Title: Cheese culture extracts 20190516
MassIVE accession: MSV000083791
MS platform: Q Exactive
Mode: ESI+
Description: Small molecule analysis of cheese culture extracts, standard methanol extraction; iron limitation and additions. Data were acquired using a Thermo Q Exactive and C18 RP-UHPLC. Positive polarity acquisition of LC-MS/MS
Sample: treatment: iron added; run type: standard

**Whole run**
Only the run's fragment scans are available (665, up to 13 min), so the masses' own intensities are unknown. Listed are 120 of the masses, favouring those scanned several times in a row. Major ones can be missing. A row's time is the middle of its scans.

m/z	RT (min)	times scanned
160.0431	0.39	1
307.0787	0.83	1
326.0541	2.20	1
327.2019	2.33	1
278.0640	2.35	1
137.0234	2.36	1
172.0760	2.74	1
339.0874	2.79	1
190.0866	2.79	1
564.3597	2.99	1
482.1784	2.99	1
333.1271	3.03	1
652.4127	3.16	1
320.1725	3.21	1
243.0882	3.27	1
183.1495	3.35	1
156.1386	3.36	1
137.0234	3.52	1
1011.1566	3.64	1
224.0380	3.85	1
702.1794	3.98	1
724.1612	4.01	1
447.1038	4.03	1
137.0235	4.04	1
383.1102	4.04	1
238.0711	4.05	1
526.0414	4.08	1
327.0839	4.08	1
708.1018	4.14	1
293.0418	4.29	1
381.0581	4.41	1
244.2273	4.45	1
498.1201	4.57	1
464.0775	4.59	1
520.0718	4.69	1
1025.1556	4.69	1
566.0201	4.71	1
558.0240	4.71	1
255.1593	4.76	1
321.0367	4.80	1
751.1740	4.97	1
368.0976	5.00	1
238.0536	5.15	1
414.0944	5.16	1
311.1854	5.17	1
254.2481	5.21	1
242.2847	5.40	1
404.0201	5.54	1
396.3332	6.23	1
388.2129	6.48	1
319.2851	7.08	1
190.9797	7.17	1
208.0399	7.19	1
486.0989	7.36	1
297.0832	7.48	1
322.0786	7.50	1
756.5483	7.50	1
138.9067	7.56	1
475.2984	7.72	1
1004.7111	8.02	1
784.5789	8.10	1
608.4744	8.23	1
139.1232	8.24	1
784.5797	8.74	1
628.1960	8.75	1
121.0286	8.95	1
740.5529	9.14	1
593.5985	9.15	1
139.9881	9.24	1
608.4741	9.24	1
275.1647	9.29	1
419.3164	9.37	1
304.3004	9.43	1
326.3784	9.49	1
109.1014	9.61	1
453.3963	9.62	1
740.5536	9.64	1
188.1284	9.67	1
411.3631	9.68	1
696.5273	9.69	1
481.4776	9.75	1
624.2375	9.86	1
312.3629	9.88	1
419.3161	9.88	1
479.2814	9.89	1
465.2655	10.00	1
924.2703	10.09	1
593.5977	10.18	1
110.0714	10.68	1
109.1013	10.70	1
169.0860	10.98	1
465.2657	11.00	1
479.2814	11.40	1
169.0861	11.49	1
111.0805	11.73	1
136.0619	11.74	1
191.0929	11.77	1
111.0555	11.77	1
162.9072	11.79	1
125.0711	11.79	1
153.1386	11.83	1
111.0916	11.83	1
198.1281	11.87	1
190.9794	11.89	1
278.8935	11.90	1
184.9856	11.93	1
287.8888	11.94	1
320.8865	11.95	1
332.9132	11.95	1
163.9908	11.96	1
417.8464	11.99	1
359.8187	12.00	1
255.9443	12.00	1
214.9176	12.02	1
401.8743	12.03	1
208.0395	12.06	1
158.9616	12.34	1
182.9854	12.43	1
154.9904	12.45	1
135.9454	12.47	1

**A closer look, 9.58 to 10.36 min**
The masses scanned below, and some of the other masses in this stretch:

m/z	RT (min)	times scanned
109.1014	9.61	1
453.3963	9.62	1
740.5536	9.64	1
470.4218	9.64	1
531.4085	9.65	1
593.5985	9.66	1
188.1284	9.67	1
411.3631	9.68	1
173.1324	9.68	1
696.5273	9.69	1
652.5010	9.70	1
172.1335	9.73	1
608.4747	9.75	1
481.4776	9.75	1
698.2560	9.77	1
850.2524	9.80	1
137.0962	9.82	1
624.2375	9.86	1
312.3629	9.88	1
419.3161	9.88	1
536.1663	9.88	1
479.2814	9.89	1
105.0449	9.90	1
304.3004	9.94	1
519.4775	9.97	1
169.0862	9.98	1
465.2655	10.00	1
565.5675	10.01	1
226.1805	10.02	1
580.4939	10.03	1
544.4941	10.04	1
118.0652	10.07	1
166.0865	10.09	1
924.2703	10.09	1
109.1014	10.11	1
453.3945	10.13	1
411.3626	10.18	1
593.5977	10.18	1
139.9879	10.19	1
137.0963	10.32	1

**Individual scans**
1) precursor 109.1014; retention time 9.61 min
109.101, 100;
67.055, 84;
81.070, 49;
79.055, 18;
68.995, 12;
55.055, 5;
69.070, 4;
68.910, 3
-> Ion formula C8H13+; adduct and structure open. May be an in-source fragment. Confidence 1.00.
Peak assignments: 109.101 C8H13+ precursor; 81.070 C6H9+; 79.055 C6H7+; 69.070 C5H9+; 67.055 C5H7+; 55.055 C4H7+

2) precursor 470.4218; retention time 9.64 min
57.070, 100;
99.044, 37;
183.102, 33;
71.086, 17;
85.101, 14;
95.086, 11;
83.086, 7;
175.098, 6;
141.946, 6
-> Ion formula C28H56NO4+; adduct and structure open. Confidence 0.97.
Peak assignments: 183.102 C10H15O3+; 99.044 C5H7O2+; 95.086 C7H11+; 85.101 C6H13+; 83.086 C6H11+; 71.086 C5H11+; 57.070 C4H9+

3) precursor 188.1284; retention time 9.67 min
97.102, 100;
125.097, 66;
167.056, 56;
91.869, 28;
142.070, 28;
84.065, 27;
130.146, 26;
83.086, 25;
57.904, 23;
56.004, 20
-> Ion formula C9H18NO3+; adduct and structure open.

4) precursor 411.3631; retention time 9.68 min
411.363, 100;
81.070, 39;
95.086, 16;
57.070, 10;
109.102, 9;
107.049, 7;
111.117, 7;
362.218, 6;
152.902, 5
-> Ion formula C29H47O+; adduct and structure open. Confidence 1.00. Class: Steroids and steroid derivatives.
Peak assignments: 411.363 C29H47O+ precursor; 111.117 C8H15+; 109.102 C8H13+; 107.049 C7H7O+; 95.086 C7H11+; 81.070 C6H9+; 57.070 C4H9+

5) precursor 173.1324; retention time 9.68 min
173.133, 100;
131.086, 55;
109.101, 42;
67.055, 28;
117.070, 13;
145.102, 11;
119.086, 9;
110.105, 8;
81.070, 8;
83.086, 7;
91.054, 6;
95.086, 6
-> Mass differences fit C2H4 to 145.102, C3H6 to 131.086, C4H8 to 117.070, C6H6 to 95.086. Candidate ion formulas, none certain: C13H17+ 0.74. Assuming C13H17+: peaks explained: 145.102 C11H13+, 131.086 C10H11+, 119.086 C9H11+, 117.070 C9H9+, 109.101 C8H13+, 95.086 C7H11+, 91.054 C7H7+, 83.086 C6H11+, 81.070 C6H9+, 67.055 C5H7+. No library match.

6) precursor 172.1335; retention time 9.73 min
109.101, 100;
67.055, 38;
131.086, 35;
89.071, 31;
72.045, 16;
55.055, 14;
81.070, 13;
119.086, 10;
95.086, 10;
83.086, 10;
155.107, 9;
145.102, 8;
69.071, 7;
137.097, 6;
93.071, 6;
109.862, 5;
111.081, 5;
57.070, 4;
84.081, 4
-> Ion formula C9H18NO2+; adduct and structure open. Confidence 1.00.
Peak assignments: 155.107 C9H15O2+; 137.097 C9H13O+; 119.086 C9H11+; 111.081 C7H11O+; 109.101 C8H13+; 95.086 C7H11+; 93.071 C7H9+; 83.086 C6H11+; 81.070 C6H9+; 69.071 C5H9+; 67.055 C5H7+; 57.070 C4H9+; 55.055 C4H7+

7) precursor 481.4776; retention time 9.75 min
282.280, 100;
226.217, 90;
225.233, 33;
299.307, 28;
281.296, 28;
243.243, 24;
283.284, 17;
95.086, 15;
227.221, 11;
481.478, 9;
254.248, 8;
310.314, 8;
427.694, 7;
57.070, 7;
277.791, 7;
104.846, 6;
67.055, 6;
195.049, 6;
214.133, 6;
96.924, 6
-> Fragments with one fitting formula: 95.086 C7H11+, 67.055 C5H7+, 57.070 C4H9+. Formula: undetermined. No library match.

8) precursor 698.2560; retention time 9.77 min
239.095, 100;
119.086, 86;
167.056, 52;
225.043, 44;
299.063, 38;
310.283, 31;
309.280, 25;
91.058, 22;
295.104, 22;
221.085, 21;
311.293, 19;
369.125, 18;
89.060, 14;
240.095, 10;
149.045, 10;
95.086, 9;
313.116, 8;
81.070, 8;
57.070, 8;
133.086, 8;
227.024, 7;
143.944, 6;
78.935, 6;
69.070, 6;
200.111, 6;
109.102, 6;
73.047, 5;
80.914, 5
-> Fragments with one fitting formula: 149.045 C5H9O5+, 119.086 C9H11+, 109.102 C8H13+, 95.086 C7H11+, 89.060 C4H9O2+, 81.070 C6H9+, 69.070 C5H9+, 57.070 C4H9+. Formula: undetermined. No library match.

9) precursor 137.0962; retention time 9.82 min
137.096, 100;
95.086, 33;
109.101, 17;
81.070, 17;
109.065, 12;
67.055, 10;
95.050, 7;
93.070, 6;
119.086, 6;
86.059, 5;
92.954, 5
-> Ion formula C9H13O+; adduct and structure open. Confidence 1.00.
Candidates for C9H12O [M+H]+, with the chance of each: 4-Ethyl-2-methylphenol, CCc1ccc(O)c(C)c1 0.05; 2-Ethyl-6-methylphenol, CCc1cccc(C)c1O 0.04; Cc1ccc(C(C)O)cc1 0.04; 2-Ethyl-4-methylphenol, CCc1cc(C)ccc1O 0.03; something else 0.84
Peak assignments: 137.096 C9H13O+ precursor; 119.086 C9H11+; 109.101 C8H13+; 109.065 C7H9O+; 95.086 C7H11+; 95.050 C6H7O+; 93.070 C7H9+; 81.070 C6H9+; 67.055 C5H7+

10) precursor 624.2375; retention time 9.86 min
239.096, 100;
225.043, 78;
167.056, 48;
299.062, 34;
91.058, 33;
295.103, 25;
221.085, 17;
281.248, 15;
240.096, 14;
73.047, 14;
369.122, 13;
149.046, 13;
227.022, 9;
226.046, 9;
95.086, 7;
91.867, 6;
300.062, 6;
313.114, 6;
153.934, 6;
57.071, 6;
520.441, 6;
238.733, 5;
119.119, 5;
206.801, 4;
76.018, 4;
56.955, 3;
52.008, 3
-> Reads as siloxane background ion. Confidence 0.95.

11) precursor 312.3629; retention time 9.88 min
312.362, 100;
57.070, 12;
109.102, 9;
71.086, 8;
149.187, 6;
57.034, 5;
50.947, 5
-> Tentative composition C21H46N+.

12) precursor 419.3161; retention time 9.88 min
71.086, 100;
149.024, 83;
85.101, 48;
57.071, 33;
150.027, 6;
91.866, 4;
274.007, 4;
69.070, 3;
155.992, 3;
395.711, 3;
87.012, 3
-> Best formula C26H42O4 as [M+H]+; not identified further.
Peak assignments: 149.024 C8H5O3+; 85.101 C6H13+; 71.086 C5H11+; 57.071 C4H9+

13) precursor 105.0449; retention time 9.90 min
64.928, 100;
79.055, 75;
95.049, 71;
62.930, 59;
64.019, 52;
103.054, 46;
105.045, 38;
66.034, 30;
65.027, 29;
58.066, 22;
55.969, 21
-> Tentative composition C6H5N2+.

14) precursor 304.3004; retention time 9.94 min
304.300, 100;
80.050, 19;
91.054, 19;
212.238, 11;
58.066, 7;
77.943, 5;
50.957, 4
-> [M]+ of C21H38N; a weak lead is Benzododecinium, CCCCCCCCCCCC[N+](C)(C)Cc1ccccc1 or something close to it. Confidence 0.69.
Candidates for C21H38N [M]+, with the chance of each: Benzododecinium, CCCCCCCCCCCC[N+](C)(C)Cc1ccccc1 0.34; Cetylpyridinium, CCCCCCCCCCCCCCCC[n+]1ccccc1 0.06; something else 0.60
Peak assignments: 304.300 C21H38N+ precursor; 212.238 C14H30N+; 91.054 C7H7+; 80.050 C5H6N+; 58.066 C3H8N+

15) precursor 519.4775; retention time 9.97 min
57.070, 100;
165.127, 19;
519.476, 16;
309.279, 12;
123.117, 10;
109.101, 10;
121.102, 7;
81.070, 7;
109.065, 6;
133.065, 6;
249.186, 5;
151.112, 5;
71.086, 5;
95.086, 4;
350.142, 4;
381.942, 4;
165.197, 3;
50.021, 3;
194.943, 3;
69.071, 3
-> Candidate ion formulas, none certain: C34H63O3+ 0.90. The first would be C34H62O3 as [M+H]+. Assuming C34H63O3+: assigned ions: 309.279 C20H37O2+, 249.186 C16H25O2+, 165.127 C11H17O+, 151.112 C10H15O+, 133.065 C9H9O+, 123.117 C9H15+, 121.102 C9H13+, 109.101 C8H13+, 109.065 C7H9O+, 95.086 C7H11+, 81.070 C6H9+, 71.086 C5H11+, 57.070 C4H9+. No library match.

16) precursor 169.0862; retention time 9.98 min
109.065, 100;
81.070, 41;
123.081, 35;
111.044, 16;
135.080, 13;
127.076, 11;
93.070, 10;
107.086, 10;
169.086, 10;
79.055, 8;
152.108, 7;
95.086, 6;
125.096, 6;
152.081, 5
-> C9H13O3+; most likely C9H12O3 as [M+H]+. No structure assigned. Confidence 0.93.
Candidates for C9H12O3 [M+H]+, with the chance of each: 3-methyl-2-(3-oxobutyl)-2H-furan-5-one, CC(=O)CCC1OC(=O)C=C1C 0.40; 3,5-dimethyl-5-(2-oxopropyl)furan-2-one, CC(=O)CC1(C)C=C(C)C(=O)O1 0.10; CC(=O)CCC1=C(C)COC1=O (in silico) 0.05; something else 0.45
Peak assignments: 169.086 C9H13O3+ precursor; 127.076 C7H11O2+; 125.096 C8H13O+; 123.081 C8H11O+; 111.044 C6H7O2+; 109.065 C7H9O+; 107.086 C8H11+; 95.086 C7H11+; 93.070 C7H9+; 81.070 C6H9+; 79.055 C6H7+

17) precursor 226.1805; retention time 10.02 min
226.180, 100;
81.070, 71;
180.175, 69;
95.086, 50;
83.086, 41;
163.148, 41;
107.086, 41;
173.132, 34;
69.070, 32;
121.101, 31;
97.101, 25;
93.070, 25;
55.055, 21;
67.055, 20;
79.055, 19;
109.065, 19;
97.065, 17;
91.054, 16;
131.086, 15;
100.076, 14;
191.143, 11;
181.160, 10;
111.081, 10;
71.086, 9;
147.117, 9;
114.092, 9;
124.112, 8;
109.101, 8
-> Ion formula C13H24NO2+; adduct and structure open. Confidence 1.00.
Candidates, with the chance of each: 13-amino-13-oxotridecanoic acid, NC(=O)CCCCCCCCCCCC(=O)O as [M+H-H2O]+ (in silico) 0.09; azacyclotetradecane-2,14-dione, O=C1CCCCCCCCCCCC(=O)N1 as [M+H]+ 0.03; 12-(methylamino)-12-oxododecanoic acid, CNC(=O)CCCCCCCCCCC(=O)O as [M+H-H2O]+ 0.03; something else 0.85
Peak assignments: 226.180 C13H24NO2+ precursor; 191.143 C13H19O+; 181.160 C12H21O+; 180.175 C12H22N+; 173.132 C13H17+; 163.148 C12H19+; 147.117 C11H15+; 131.086 C10H11+; 124.112 C8H14N+; 121.101 C9H13+; 114.092 C6H12NO+; 111.081 C7H11O+; 109.101 C8H13+; 109.065 C7H9O+; 107.086 C8H11+; 100.076 C5H10NO+; 97.101 C7H13+; 97.065 C6H9O+; 95.086 C7H11+; 93.070 C7H9+; 91.054 C7H7+; 83.086 C6H11+; 81.070 C6H9+; 79.055 C6H7+; 71.086 C5H11+; 69.070 C5H9+; 67.055 C5H7+; 55.055 C4H7+

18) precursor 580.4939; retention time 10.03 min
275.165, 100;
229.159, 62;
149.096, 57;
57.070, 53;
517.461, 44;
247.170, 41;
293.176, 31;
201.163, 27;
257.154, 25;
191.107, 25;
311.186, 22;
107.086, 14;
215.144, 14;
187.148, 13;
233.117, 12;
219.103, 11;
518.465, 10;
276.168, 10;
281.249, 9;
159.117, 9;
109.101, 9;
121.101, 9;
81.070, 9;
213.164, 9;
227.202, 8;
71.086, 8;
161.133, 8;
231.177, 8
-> C35H66NO5+; most likely C35H62O5 as [M+NH4]+. No structure assigned. Confidence 0.94.
Peak assignments: 517.461 C34H61O3+; 311.186 C17H27O5+; 293.176 C17H25O4+; 275.165 C17H23O3+; 257.154 C17H21O2+; 247.170 C16H23O2+; 233.117 C14H17O3+; 229.159 C16H21O+; 227.202 C14H27O2+; 219.103 C13H15O3+; 215.144 C15H19O+; 213.164 C16H21+; 201.163 C15H21+; 191.107 C12H15O2+; 187.148 C14H19+; 161.133 C12H17+; 159.117 C12H15+; 149.096 C10H13O+; 121.101 C9H13+; 109.101 C8H13+; 107.086 C8H11+; 81.070 C6H9+; 71.086 C5H11+; 57.070 C4H9+

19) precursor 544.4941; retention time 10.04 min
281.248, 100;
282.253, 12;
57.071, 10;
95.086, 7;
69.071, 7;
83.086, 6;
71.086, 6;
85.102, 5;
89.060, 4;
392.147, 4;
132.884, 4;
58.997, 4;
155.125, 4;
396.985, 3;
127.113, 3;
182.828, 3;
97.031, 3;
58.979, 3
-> Tentative composition C32H66NO5+. Confidence 0.64.
Peak assignments: 281.248 C18H33O2+; 95.086 C7H11+; 85.102 C6H13+; 83.086 C6H11+; 71.086 C5H11+; 69.071 C5H9+; 57.071 C4H9+

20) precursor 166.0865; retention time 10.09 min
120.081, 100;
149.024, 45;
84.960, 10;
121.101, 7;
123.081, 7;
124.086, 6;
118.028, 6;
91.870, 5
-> [M+H]+ of C9H11NO2; a weak lead is Phenylalanine, NC(Cc1ccccc1)C(=O)O or something close to it. Confidence 0.53.
Candidates for C9H11NO2 [M+H]+, with the chance of each: Phenylalanine, NC(Cc1ccccc1)C(=O)O 0.41; something else 0.59
Peak assignments: 123.081 C8H11O+; 120.081 C8H10N+; 118.028 C7H4NO+

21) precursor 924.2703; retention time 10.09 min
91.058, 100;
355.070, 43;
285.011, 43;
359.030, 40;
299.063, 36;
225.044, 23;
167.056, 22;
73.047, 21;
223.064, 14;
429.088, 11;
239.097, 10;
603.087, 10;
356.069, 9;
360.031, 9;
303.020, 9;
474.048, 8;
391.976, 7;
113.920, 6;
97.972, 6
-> Reads as siloxane background ion. Confidence 0.95.

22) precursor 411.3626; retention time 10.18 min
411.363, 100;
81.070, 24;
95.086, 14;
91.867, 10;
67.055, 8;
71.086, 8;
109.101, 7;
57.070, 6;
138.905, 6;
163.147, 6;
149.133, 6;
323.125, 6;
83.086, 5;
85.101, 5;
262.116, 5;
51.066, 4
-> Tentative composition C29H47O+. Confidence 0.81.
Candidates for C29H46O [M+H]+, with the chance of each: Stigmasta-3,5-dien-7-one, CCC(CCC(C)C1CCC2C3C(=O)C=C4C=CCCC4(C)C3CCC12C)C(C)C 0.14; C=C1CC2CCC3(C)C4CCC5(C)C(C(C)CCCC(C)C)CCC5C4CC23C1=O 0.12; C=C1C(=O)CC2CCC3(C)C4CCC5(C)C(C(C)CCCC(C)C)CCC5C4CC123 0.08; CC1=CC2CCC3(C)C4CCC5(C)C(C(C)CCCC(C)C)CCC5C4CC23C1=O 0.06; something else 0.60
Peak assignments: 411.363 C29H47O+ precursor; 149.133 C11H17+; 109.101 C8H13+; 95.086 C7H11+; 85.101 C6H13+; 83.086 C6H11+; 81.070 C6H9+; 71.086 C5H11+; 67.055 C5H7+; 57.070 C4H9+

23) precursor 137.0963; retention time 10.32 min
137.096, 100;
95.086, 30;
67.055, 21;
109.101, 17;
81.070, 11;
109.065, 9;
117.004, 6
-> Ion formula C9H13O+; adduct and structure open. Confidence 1.00.
Peak assignments: 137.096 C9H13O+ precursor; 109.101 C8H13+; 109.065 C7H9O+; 95.086 C7H11+; 81.070 C6H9+; 67.055 C5H7+

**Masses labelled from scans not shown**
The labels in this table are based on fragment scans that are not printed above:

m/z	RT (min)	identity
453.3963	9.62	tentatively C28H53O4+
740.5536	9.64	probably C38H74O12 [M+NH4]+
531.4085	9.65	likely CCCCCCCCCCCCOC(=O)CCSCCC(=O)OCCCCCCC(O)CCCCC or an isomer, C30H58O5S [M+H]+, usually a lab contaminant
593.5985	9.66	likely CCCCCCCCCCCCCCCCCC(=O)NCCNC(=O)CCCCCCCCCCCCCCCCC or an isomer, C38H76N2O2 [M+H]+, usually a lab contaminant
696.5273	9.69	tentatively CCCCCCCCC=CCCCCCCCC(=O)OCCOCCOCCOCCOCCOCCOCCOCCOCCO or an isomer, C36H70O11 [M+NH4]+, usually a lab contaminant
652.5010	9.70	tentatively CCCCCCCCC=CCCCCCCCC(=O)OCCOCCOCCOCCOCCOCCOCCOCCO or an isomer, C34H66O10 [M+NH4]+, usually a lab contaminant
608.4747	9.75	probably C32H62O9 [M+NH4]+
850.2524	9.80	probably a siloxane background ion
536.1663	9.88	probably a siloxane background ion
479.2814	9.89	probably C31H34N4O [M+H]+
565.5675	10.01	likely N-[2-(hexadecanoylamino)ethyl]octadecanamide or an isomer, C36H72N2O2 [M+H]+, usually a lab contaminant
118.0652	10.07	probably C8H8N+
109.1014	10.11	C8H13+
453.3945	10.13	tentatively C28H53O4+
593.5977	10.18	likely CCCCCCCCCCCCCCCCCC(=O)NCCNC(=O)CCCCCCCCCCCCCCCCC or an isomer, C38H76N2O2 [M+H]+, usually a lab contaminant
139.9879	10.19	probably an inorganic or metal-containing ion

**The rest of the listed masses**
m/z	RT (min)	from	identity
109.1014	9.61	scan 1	C8H13+
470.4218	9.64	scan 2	C28H56NO4+
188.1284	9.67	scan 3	probably C9H18NO3+
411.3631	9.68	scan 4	C29H47O+
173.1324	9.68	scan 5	not assigned
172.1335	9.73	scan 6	C9H18NO2+
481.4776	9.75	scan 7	not assigned
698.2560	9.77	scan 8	not assigned
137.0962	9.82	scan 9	C9H13O+
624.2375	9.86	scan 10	probably a siloxane background ion
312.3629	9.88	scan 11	tentatively C21H46N+
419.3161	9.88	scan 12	probably C26H42O4 [M+H]+
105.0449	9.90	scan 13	tentatively C6H5N2+
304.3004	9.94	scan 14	tentatively Benzododecinium or an isomer, C21H38N [M]+, usually a lab contaminant
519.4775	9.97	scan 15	not assigned
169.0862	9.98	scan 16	probably C9H12O3 [M+H]+
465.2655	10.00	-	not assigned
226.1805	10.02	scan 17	C13H24NO2+
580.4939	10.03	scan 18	probably C35H62O5 [M+NH4]+
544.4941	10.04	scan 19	tentatively C32H66NO5+
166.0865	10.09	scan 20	tentatively Phenylalanine or an isomer, C9H11NO2 [M+H]+
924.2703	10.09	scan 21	probably a siloxane background ion
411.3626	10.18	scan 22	tentatively C29H47O+
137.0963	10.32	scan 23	C9H13O+